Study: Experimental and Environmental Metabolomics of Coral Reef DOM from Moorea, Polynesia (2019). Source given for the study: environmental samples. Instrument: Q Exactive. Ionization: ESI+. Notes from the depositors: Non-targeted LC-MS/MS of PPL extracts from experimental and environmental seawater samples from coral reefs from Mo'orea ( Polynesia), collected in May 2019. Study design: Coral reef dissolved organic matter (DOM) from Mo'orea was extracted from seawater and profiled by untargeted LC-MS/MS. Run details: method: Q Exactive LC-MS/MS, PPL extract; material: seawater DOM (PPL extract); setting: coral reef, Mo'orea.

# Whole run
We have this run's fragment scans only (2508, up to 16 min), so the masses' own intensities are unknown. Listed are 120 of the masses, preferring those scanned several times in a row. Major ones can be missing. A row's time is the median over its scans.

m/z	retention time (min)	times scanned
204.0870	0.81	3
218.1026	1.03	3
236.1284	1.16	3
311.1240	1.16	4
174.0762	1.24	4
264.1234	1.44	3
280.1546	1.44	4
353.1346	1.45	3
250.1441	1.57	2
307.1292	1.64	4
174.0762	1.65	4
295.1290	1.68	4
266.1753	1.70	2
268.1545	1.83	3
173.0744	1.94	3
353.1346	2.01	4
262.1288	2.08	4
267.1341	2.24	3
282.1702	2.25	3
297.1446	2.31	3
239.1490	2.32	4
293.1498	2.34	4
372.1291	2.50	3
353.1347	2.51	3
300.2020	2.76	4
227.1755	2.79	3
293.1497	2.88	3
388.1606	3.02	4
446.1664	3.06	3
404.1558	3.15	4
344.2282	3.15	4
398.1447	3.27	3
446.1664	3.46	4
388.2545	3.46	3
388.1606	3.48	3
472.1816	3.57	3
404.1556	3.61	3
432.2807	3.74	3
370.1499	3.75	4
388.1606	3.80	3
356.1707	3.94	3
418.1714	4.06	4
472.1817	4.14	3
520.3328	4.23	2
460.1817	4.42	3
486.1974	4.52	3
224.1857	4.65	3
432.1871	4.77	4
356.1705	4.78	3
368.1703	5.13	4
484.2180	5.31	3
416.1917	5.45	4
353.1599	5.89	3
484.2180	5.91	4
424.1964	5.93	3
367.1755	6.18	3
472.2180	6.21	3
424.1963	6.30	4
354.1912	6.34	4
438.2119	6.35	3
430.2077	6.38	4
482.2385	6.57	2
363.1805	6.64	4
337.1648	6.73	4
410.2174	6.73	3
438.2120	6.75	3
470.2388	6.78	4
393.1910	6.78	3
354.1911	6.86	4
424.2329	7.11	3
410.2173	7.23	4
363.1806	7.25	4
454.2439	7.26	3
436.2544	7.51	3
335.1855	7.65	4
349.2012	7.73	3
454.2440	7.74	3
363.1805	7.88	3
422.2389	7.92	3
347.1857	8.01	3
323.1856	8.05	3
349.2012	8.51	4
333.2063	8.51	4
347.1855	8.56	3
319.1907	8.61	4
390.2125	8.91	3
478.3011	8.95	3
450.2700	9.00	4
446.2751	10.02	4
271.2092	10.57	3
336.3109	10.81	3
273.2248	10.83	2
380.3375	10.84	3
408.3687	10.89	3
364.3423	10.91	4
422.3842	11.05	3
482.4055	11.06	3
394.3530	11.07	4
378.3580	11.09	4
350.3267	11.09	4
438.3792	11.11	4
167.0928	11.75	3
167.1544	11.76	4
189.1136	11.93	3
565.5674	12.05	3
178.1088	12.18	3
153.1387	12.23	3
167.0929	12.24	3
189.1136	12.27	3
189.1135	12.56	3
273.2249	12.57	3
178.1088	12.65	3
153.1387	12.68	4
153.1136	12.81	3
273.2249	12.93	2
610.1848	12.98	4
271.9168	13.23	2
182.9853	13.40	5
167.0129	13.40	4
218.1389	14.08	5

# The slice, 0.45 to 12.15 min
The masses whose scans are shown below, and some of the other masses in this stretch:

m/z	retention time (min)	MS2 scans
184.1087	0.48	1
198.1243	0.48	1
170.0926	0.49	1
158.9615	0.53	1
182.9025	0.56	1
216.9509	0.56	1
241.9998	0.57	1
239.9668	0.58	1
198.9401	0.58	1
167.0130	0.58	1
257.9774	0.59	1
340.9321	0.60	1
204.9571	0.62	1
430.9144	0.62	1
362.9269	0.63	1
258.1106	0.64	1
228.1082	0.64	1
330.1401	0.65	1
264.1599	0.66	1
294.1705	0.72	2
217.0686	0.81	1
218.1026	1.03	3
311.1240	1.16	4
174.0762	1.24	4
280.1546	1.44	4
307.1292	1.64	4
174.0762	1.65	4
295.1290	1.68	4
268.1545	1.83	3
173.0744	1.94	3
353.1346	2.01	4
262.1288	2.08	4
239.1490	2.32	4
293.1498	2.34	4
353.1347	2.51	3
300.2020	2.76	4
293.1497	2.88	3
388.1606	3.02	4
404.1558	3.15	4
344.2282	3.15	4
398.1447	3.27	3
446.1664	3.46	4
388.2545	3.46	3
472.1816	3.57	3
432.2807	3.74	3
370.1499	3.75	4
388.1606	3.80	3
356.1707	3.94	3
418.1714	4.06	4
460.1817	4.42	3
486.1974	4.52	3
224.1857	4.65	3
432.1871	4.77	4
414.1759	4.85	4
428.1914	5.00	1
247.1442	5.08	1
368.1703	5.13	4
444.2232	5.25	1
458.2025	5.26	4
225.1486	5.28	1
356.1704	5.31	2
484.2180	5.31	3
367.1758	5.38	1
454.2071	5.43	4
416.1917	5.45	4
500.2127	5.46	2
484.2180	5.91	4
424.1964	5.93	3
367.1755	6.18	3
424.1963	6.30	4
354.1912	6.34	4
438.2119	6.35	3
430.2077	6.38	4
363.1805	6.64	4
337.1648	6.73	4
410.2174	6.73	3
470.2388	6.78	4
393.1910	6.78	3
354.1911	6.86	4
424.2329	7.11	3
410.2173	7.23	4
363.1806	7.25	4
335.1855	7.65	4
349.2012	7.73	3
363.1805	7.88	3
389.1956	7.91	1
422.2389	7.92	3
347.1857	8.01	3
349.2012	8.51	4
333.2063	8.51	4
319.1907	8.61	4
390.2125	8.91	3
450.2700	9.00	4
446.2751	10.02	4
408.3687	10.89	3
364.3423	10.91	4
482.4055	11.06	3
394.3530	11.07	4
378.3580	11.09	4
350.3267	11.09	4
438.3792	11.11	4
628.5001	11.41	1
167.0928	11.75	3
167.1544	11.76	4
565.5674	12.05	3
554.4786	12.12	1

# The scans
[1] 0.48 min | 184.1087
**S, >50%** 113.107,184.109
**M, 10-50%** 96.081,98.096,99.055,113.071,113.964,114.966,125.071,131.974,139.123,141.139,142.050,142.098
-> Likely formula C8H13N3O2 ([M+H]+, ion C8H14N3O2+). (p = 0.82).
Assigned peaks:
  96.081 C6H10N+ loss of C2H4N2O2
  98.096 C6H12N+ loss of C2H2N2O2
  99.055 C4H7N2O+ loss of C4H7NO
  113.071 C5H9N2O+ loss of C3H5NO
  113.107 C6H13N2+ loss of C2HNO2
  125.071 C6H9N2O+ loss of C2H5NO
  142.098 C6H12N3O+ loss of C2H2O
  184.109 C8H14N3O2+ (precursor)

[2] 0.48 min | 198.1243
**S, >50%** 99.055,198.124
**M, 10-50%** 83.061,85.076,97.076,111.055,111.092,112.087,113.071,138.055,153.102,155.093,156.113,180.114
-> Likely formula C9H15N3O2 ([M+H]+, ion C9H16N3O2+). (p = 0.81).
Assigned peaks:
  83.061 C4H7N2+
  85.076 C4H9N2+
  97.076 C5H9N2+
  99.055 C4H7N2O+ loss of C5H9NO
  111.055 C5H7N2O+ loss of C4H9NO
  111.092 C6H11N2+ loss of C3H5NO2
  112.087 C5H10N3+ loss of C4H6O2
  113.071 C5H9N2O+ loss of C4H7NO
  138.055 C7H8NO2+ loss of C2H8N2
  153.102 C8H13N2O+ loss of CH3NO
  156.113 C7H14N3O+ loss of C2H2O
  180.114 C9H14N3O+ loss of H2O
  198.124 C9H16N3O2+ (precursor)

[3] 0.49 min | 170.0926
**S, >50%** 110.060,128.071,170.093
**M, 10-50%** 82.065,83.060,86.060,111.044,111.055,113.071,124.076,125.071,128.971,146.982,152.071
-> Ion formula C7H12N3O2+; adduct and structure open. (p = 0.99).
Assigned peaks:
  82.065 C5H8N+ loss of C2H4N2O2
  83.060 C4H7N2+ loss of C3H5NO2
  86.060 C4H8NO+ loss of C3H4N2O
  110.060 C6H8NO+ loss of CH4N2O
  111.044 C6H7O2+ loss of CH5N3
  111.055 C5H7N2O+ loss of C2H5NO
  113.071 C5H9N2O+ loss of C2H3NO
  125.071 C6H9N2O+ loss of CH3NO
  128.071 C6H10NO2+ loss of CH2N2
  170.093 C7H12N3O2+ (precursor)

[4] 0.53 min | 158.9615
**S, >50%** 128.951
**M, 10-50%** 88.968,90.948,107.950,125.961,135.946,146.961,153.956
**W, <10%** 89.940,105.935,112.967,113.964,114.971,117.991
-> Likely salt cluster ion. (p = 0.80)

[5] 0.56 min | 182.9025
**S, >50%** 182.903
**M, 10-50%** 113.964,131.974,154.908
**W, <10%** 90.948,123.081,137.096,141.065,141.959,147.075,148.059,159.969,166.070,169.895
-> Likely inorganic or metal-containing ion. (p = 0.80)

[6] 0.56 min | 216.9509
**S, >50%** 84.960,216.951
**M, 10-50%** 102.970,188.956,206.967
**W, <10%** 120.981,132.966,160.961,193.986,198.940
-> Likely inorganic or metal-containing ion. (p = 0.80)

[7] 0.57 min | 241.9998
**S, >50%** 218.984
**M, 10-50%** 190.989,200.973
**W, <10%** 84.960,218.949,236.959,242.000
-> Likely inorganic or metal-containing ion. (p = 0.80)

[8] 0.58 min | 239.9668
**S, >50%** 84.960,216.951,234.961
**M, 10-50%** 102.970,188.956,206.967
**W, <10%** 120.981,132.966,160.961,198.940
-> Likely inorganic or metal-containing ion. (p = 0.80)

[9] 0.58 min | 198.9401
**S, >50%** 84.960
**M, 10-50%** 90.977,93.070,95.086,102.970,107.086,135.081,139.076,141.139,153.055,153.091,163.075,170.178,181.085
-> Likely inorganic or metal-containing ion. A better scan would help confirm this. (p = 0.78)

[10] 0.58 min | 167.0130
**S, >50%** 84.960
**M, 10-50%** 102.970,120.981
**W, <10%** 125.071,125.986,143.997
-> Likely inorganic or metal-containing ion. (p = 0.80)

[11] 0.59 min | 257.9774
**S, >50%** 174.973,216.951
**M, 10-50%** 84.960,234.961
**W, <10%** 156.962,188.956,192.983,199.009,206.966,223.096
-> Likely inorganic or metal-containing ion. (p = 0.80)

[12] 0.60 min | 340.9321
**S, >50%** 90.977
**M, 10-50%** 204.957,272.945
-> Likely inorganic or metal-containing ion. (p = 0.80)

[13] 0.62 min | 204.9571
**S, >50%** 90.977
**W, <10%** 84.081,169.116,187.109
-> Likely inorganic or metal-containing ion. A better scan would help confirm this. (p = 0.78)

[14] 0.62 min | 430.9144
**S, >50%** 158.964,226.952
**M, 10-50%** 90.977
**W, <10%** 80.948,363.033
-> Likely salt cluster ion. (p = 0.80)

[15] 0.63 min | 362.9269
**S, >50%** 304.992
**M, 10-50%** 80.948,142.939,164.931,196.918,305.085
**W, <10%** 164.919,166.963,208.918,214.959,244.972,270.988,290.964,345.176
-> Likely salt cluster ion. (p = 0.80)

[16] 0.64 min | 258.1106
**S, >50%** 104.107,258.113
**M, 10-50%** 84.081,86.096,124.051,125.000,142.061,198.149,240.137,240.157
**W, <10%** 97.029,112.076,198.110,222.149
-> Tentative composition C8H21NO6P+. A better scan would help confirm this. (p = 0.90).
Assigned peaks:
  84.081 C5H10N+
  86.096 C5H12N+
  97.029 C5H5O2+
  104.107 C5H14NO+
  112.076 C6H10NO+
  125.000 C2H6O4P+
  258.113 C8H21NO6P+ (precursor)

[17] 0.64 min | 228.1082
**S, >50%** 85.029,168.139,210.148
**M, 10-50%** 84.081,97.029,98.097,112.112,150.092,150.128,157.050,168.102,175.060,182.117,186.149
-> Formula: undetermined. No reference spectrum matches.

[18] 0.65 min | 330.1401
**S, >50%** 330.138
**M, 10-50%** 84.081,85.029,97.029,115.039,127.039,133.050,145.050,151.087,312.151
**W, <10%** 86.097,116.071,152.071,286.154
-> Low-mass fragments fit 151.087 C8H11N2O+, 133.050 C5H9O4+, 127.039 C6H7O3+, 116.071 C5H10NO2+, 115.039 C5H7O3+, 97.029 C5H5O2+, 86.097 C5H12N+, 85.029 C4H5O2+, 84.081 C5H10N+. Commonly read as 86.097 (leucine or isoleucine immonium), 84.081 (lysine or pipecolate immonium), though other structures fit. Formula: undetermined. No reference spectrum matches.

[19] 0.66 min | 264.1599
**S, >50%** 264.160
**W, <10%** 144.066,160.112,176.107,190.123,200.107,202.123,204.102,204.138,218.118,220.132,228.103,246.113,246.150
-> Ion formula C15H22NO3+; adduct and structure open. (p = 0.95).
Assigned peaks:
  144.066 C6H10NO3+
  160.112 C11H14N+
  176.107 C11H14NO+ loss of C4H8O2
  190.123 C12H16NO+ loss of C3H6O2
  200.107 C13H14NO+
  202.123 C13H16NO+ loss of C2H6O2
  204.102 C12H14NO2+ loss of C3H8O
  204.138 C13H18NO+ loss of C2H4O2
  218.118 C13H16NO2+ loss of C2H6O
  246.150 C15H20NO2+ loss of H2O
  264.160 C15H22NO3+ (precursor)

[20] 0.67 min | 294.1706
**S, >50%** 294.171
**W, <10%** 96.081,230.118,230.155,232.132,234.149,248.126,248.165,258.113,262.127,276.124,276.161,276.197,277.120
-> Ion formula C16H24NO4+; adduct and structure open. A better scan would help confirm this. (p = 0.97).
Assigned peaks:
  96.081 C6H10N+
  230.118 C14H16NO2+
  230.155 C15H20NO+ loss of CH2O2 + H2O
  234.149 C14H20NO2+ loss of C2H4O2
  248.165 C15H22NO2+ loss of CH2O2
  276.161 C16H22NO3+ loss of H2O
  294.171 C16H24NO4+ (precursor)

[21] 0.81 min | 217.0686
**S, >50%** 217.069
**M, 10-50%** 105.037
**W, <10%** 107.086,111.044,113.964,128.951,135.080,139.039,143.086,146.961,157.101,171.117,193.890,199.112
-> Tentative composition C7H14NaO6+. A better scan would help confirm this.

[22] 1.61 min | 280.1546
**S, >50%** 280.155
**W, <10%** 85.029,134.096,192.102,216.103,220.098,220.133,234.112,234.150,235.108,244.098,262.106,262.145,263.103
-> Ion formula C15H22NO4+; adduct and structure open. (p = 0.91).
Assigned peaks:
  85.029 C4H5O2+
  134.096 C9H12N+
  192.102 C11H14NO2+ loss of C4H8O2
  220.098 C12H14NO3+ loss of C3H8O
  220.133 C13H18NO2+ loss of C2H4O2
  234.112 C13H16NO3+ loss of C2H6O
  234.150 C14H20NO2+ loss of CH2O2
  262.145 C15H20NO3+ loss of H2O
  280.155 C15H22NO4+ (precursor)

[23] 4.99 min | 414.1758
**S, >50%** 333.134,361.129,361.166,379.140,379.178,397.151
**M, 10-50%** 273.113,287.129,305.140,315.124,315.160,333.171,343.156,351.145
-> Likely formula C19H24O9 ([M+NH4]+, ion C19H28NO9+). (p = 0.97).
Assigned peaks:
  273.113 C16H17O4+
  287.129 C17H19O4+
  315.124 C18H19O5+
  333.134 C18H21O6+
  351.145 C18H23O7+ loss of CH5NO2
  361.129 C19H21O7+ loss of 2 H2O + NH3
  379.140 C19H23O8+ loss of H2O + NH3

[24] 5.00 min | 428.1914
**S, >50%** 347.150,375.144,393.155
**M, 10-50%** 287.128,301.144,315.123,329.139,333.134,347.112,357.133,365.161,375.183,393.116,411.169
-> Likely formula C20H26O9 ([M+NH4]+, ion C20H30NO9+). (p = 0.98).
Assigned peaks:
  287.128 C17H19O4+
  301.144 C18H21O4+
  315.123 C18H19O5+
  329.139 C19H21O5+
  333.134 C18H21O6+
  347.112 C18H19O7+
  347.150 C19H23O6+
  357.133 C20H21O6+
  365.161 C19H25O7+ loss of CH5NO2
  375.144 C20H23O7+ loss of 2 H2O + NH3
  393.155 C20H25O8+ loss of H2O + NH3

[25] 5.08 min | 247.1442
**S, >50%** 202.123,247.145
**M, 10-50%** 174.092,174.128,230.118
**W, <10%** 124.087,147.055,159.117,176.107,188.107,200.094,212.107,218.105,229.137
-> Ion formula C14H19N2O2+; adduct and structure open. (p = 1.00).
Assigned peaks:
  159.117 C12H15+ loss of C2H4N2O2
  174.092 C11H12NO+ loss of C3H7NO
  174.128 C12H16N+ loss of C2H3NO2
  202.123 C13H16NO+ loss of CH3NO
  212.107 C14H14NO+ loss of H2O + NH3
  230.118 C14H16NO2+ loss of NH3
  247.145 C14H19N2O2+ (precursor)

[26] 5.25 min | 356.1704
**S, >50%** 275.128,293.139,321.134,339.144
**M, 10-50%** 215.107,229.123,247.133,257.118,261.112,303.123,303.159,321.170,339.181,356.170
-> Ion formula C17H26NO7+; adduct and structure open. (p = 1.00).
Assigned peaks:
  215.107 C14H15O2+
  229.123 C15H17O2+
  247.133 C15H19O3+
  257.118 C16H17O3+
  261.112 C15H17O4+
  275.128 C16H19O4+
  293.139 C16H21O5+ loss of CH5NO2
  303.123 C17H19O5+ loss of 2 H2O + NH3
  321.134 C17H21O6+ loss of H2O + NH3
  339.144 C17H23O7+ loss of NH3
  356.170 C17H26NO7+ (precursor)

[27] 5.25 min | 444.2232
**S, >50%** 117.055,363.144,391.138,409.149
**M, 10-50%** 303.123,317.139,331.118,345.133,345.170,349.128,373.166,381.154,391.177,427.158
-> Likely formula C21H30O9 ([M+NH4]+, ion C21H34NO9+). (p = 0.90).
Assigned peaks:
  117.055 C5H9O3+
  317.139 C18H21O5+
  331.118 C18H19O6+
  345.133 C19H21O6+
  345.170 C20H25O5+
  349.128 C18H21O7+
  363.144 C19H23O7+
  373.166 C21H25O6+
  381.154 C19H25O8+
  391.177 C21H27O7+ loss of 2 H2O + NH3

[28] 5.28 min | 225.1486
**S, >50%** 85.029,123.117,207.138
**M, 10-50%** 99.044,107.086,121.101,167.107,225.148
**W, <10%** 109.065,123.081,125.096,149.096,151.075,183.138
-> Likely formula C13H20O3 ([M+H]+, ion C13H21O3+). (p = 0.96).
Assigned peaks:
  85.029 C4H5O2+
  99.044 C5H7O2+
  107.086 C8H11+
  109.065 C7H9O+
  121.101 C9H13+
  123.081 C8H11O+
  123.117 C9H15+
  125.096 C8H13O+
  149.096 C10H13O+ loss of C3H8O2
  151.075 C9H11O2+ loss of C4H10O
  167.107 C10H15O2+ loss of C3H6O
  183.138 C11H19O2+ loss of C2H2O
  207.138 C13H19O2+ loss of H2O
  225.148 C13H21O3+ (precursor)

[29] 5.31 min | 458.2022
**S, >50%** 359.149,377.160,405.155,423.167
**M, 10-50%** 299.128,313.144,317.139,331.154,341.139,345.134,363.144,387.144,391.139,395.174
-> Likely formula C21H28O10 ([M+NH4]+, ion C21H32NO10+). (p = 0.98).
Assigned peaks:
  299.128 C18H19O4+
  313.144 C19H21O4+
  317.139 C18H21O5+
  331.154 C19H23O5+
  341.139 C20H21O5+
  345.134 C19H21O6+
  359.149 C20H23O6+
  363.144 C19H23O7+
  377.160 C20H25O7+
  387.144 C21H23O7+
  391.139 C20H23O8+
  405.155 C21H25O8+ loss of 2 H2O + NH3

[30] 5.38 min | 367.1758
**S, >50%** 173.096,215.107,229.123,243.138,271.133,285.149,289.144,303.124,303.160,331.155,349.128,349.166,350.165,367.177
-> Likely formula C19H26O7 ([M+H]+, ion C19H27O7+). (p = 0.96).
Assigned peaks:
  173.096 C12H13O+
  215.107 C14H15O2+
  229.123 C15H17O2+
  243.138 C16H19O2+
  271.133 C17H19O3+
  285.149 C18H21O3+
  289.144 C17H21O4+ loss of C2H6O3
  303.124 C17H19O5+
  303.160 C18H23O4+ loss of CH2O2 + H2O
  331.155 C19H23O5+ loss of 2 H2O
  349.166 C19H25O6+ loss of H2O
  367.177 C19H27O7+ (precursor)

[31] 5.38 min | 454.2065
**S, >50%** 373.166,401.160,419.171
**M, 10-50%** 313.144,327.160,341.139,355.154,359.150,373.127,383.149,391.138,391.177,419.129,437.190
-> Likely formula C22H28O9 ([M+NH4]+, ion C22H32NO9+). (p = 0.96). Likely class: Prenol lipids.
Assigned peaks:
  313.144 C19H21O4+
  327.160 C20H23O4+
  341.139 C20H21O5+
  355.154 C21H23O5+
  359.150 C20H23O6+
  373.166 C21H25O6+
  383.149 C22H23O6+
  401.160 C22H25O7+ loss of 2 H2O + NH3
  419.171 C22H27O8+ loss of H2O + NH3

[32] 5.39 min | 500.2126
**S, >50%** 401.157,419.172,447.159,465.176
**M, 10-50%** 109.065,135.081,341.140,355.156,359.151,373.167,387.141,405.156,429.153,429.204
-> Ion formula C23H34NO11+; adduct and structure open. (p = 1.00).
Assigned peaks:
  109.065 C7H9O+
  135.081 C9H11O+
  405.156 C21H25O8+
  465.176 C23H29O10+ loss of H2O + NH3

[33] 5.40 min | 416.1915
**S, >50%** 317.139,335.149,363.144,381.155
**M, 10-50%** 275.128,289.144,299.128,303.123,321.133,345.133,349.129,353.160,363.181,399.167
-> Likely formula C19H26O9 ([M+NH4]+, ion C19H30NO9+). (p = 0.92).
Assigned peaks:
  275.128 C16H19O4+
  289.144 C17H21O4+
  299.128 C18H19O4+
  303.123 C17H19O5+
  317.139 C18H21O5+
  321.133 C17H21O6+
  335.149 C18H23O6+
  345.133 C19H21O6+
  349.129 C18H21O7+
  353.160 C18H25O7+ loss of CH5NO2
  363.144 C19H23O7+ loss of 2 H2O + NH3
  381.155 C19H25O8+ loss of H2O + NH3

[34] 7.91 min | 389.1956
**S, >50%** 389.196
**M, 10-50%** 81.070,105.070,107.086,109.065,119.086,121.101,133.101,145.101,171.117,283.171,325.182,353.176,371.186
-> Ion formula C22H29O6+; adduct and structure open. (p = 0.99).
Assigned peaks:
  81.070 C6H9+
  105.070 C8H9+
  107.086 C8H11+
  109.065 C7H9O+
  119.086 C9H11+
  121.101 C9H13+
  133.101 C10H13+
  145.101 C11H13+
  171.117 C13H15+
  283.171 C19H23O2+
  371.186 C22H27O5+ loss of H2O
  389.196 C22H29O6+ (precursor)

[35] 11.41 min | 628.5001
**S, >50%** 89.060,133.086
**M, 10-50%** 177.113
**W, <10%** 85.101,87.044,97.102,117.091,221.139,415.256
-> Likely formula C32H66O10 ([M+NH4]+, ion C32H70NO10+). (p = 0.94). Likely class: Organooxygen compounds.
Assigned peaks:
  85.101 C6H13+
  87.044 C4H7O2+
  89.060 C4H9O2+
  117.091 C6H13O2+
  133.086 C6H13O3+
  177.113 C8H17O4+
  221.139 C10H21O5+
Candidates for C32H66O10 [M+NH4]+, with the chance of each:
  CCCCCCCCCCCCCCOCCOCCOCCOCCOCCOCCOCCOCCOCCO: 0.50
  other: 0.50

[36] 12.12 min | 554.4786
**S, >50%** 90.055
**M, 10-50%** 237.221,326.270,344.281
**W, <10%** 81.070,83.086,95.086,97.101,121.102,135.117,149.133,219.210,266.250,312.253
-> Ion formula C33H64NO5+; adduct and structure open. (p = 1.00). Likely class: Carboxylic acids and derivatives.
Assigned peaks:
  81.070 C6H9+
  83.086 C6H11+
  90.055 C3H8NO2+
  121.102 C9H13+
  135.117 C10H15+
  237.221 C16H29O+
  326.270 C19H36NO3+
  344.281 C19H38NO4+

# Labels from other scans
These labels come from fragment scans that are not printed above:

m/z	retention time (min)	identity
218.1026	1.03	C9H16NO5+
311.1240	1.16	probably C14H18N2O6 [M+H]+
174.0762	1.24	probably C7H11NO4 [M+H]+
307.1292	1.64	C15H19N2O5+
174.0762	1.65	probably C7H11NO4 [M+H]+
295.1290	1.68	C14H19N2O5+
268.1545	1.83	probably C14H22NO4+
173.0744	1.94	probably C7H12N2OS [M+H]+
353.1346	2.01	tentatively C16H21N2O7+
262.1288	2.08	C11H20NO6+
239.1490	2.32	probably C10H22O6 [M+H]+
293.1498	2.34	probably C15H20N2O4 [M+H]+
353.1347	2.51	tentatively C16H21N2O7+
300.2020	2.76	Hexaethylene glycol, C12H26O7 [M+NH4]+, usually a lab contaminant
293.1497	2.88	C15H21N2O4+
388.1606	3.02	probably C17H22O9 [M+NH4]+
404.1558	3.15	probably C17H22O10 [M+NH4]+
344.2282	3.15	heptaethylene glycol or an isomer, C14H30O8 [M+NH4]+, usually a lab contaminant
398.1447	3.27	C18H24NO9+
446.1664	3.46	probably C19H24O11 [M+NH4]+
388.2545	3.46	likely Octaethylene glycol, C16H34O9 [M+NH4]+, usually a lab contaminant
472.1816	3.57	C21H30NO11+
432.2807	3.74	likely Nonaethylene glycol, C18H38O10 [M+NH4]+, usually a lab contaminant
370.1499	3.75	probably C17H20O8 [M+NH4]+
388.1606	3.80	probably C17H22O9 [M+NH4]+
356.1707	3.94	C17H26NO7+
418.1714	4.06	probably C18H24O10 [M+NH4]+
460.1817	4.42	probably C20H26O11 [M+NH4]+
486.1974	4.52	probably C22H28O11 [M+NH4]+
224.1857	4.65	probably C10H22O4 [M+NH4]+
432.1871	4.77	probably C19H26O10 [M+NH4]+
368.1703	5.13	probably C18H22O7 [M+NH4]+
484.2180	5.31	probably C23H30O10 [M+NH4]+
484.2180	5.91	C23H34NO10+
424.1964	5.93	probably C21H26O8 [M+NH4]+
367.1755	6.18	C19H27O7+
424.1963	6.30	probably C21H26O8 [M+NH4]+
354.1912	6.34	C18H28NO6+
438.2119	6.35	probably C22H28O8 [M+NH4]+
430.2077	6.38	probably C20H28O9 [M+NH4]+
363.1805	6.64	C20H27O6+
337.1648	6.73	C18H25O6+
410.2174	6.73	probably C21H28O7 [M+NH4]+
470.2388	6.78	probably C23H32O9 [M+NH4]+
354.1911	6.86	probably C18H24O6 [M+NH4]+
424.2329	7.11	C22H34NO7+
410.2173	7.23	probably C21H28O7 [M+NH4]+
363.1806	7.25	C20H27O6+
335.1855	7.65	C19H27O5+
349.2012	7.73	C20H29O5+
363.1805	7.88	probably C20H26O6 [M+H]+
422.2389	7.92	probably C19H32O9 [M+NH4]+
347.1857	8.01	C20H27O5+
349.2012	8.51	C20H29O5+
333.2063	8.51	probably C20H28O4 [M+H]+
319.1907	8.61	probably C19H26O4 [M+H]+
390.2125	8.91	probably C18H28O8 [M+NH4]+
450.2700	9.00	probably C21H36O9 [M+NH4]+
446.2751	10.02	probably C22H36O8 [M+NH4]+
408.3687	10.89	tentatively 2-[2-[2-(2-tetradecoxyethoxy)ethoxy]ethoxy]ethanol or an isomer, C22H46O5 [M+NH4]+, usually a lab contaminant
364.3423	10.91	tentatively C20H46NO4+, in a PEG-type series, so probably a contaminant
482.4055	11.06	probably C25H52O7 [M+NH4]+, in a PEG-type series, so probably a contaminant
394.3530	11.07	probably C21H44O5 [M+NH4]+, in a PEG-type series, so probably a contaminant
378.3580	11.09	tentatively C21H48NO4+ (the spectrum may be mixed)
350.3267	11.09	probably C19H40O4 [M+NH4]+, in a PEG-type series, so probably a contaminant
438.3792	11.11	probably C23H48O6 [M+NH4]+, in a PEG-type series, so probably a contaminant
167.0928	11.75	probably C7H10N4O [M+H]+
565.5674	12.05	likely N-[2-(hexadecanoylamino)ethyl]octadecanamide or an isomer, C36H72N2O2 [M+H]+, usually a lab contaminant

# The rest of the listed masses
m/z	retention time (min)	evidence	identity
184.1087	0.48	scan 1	probably C8H13N3O2 [M+H]+
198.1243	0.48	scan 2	probably C9H15N3O2 [M+H]+
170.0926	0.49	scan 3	C7H12N3O2+
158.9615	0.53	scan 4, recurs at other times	probably a salt cluster ion (perhaps background, or a peak's tail)
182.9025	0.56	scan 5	probably an inorganic or metal-containing ion
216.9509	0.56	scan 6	probably an inorganic or metal-containing ion
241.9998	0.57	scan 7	probably an inorganic or metal-containing ion
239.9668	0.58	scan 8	probably an inorganic or metal-containing ion
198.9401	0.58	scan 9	probably an inorganic or metal-containing ion
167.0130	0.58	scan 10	probably an inorganic or metal-containing ion
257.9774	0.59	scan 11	probably an inorganic or metal-containing ion
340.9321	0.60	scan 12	probably an inorganic or metal-containing ion
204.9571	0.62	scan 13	probably an inorganic or metal-containing ion
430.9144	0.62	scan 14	probably a salt cluster ion
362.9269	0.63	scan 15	probably a salt cluster ion
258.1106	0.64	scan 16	tentatively C8H21NO6P+
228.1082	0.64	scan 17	unknown
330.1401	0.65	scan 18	unknown
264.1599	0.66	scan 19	C15H22NO3+
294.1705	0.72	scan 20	probably C16H24NO4+
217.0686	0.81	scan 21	tentatively C7H14NaO6+
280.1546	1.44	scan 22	C15H22NO4+
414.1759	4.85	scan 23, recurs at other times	probably C19H24O9 [M+NH4]+ (perhaps background, or a peak's tail)
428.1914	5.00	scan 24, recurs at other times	probably C20H26O9 [M+NH4]+ (perhaps background, or a peak's tail)
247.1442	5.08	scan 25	C14H19N2O2+
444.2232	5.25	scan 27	probably C21H30O9 [M+NH4]+
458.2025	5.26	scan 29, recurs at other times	probably C21H28O10 [M+NH4]+ (perhaps background, or a peak's tail)
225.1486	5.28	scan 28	probably C13H20O3 [M+H]+
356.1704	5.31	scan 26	C17H26NO7+
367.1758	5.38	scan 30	probably C19H26O7 [M+H]+
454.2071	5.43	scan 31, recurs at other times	probably C22H28O9 [M+NH4]+ (perhaps background, or a peak's tail)
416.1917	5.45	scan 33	probably C19H26O9 [M+NH4]+
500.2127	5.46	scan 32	C23H34NO11+
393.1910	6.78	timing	probably [M+H]+ of the molecule that gives 410.2174 (C21H28O7)
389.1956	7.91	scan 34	C22H29O6+
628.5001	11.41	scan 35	probably C32H66O10 [M+NH4]+, in a PEG-type series, so probably a contaminant
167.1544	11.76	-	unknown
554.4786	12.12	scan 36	C33H64NO5+

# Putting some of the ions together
- At 6.73 min, 2 masses probably come from one molecule, C21H28O7: 410.2174 [M+NH4]+ and 393.1910 [M+H]+.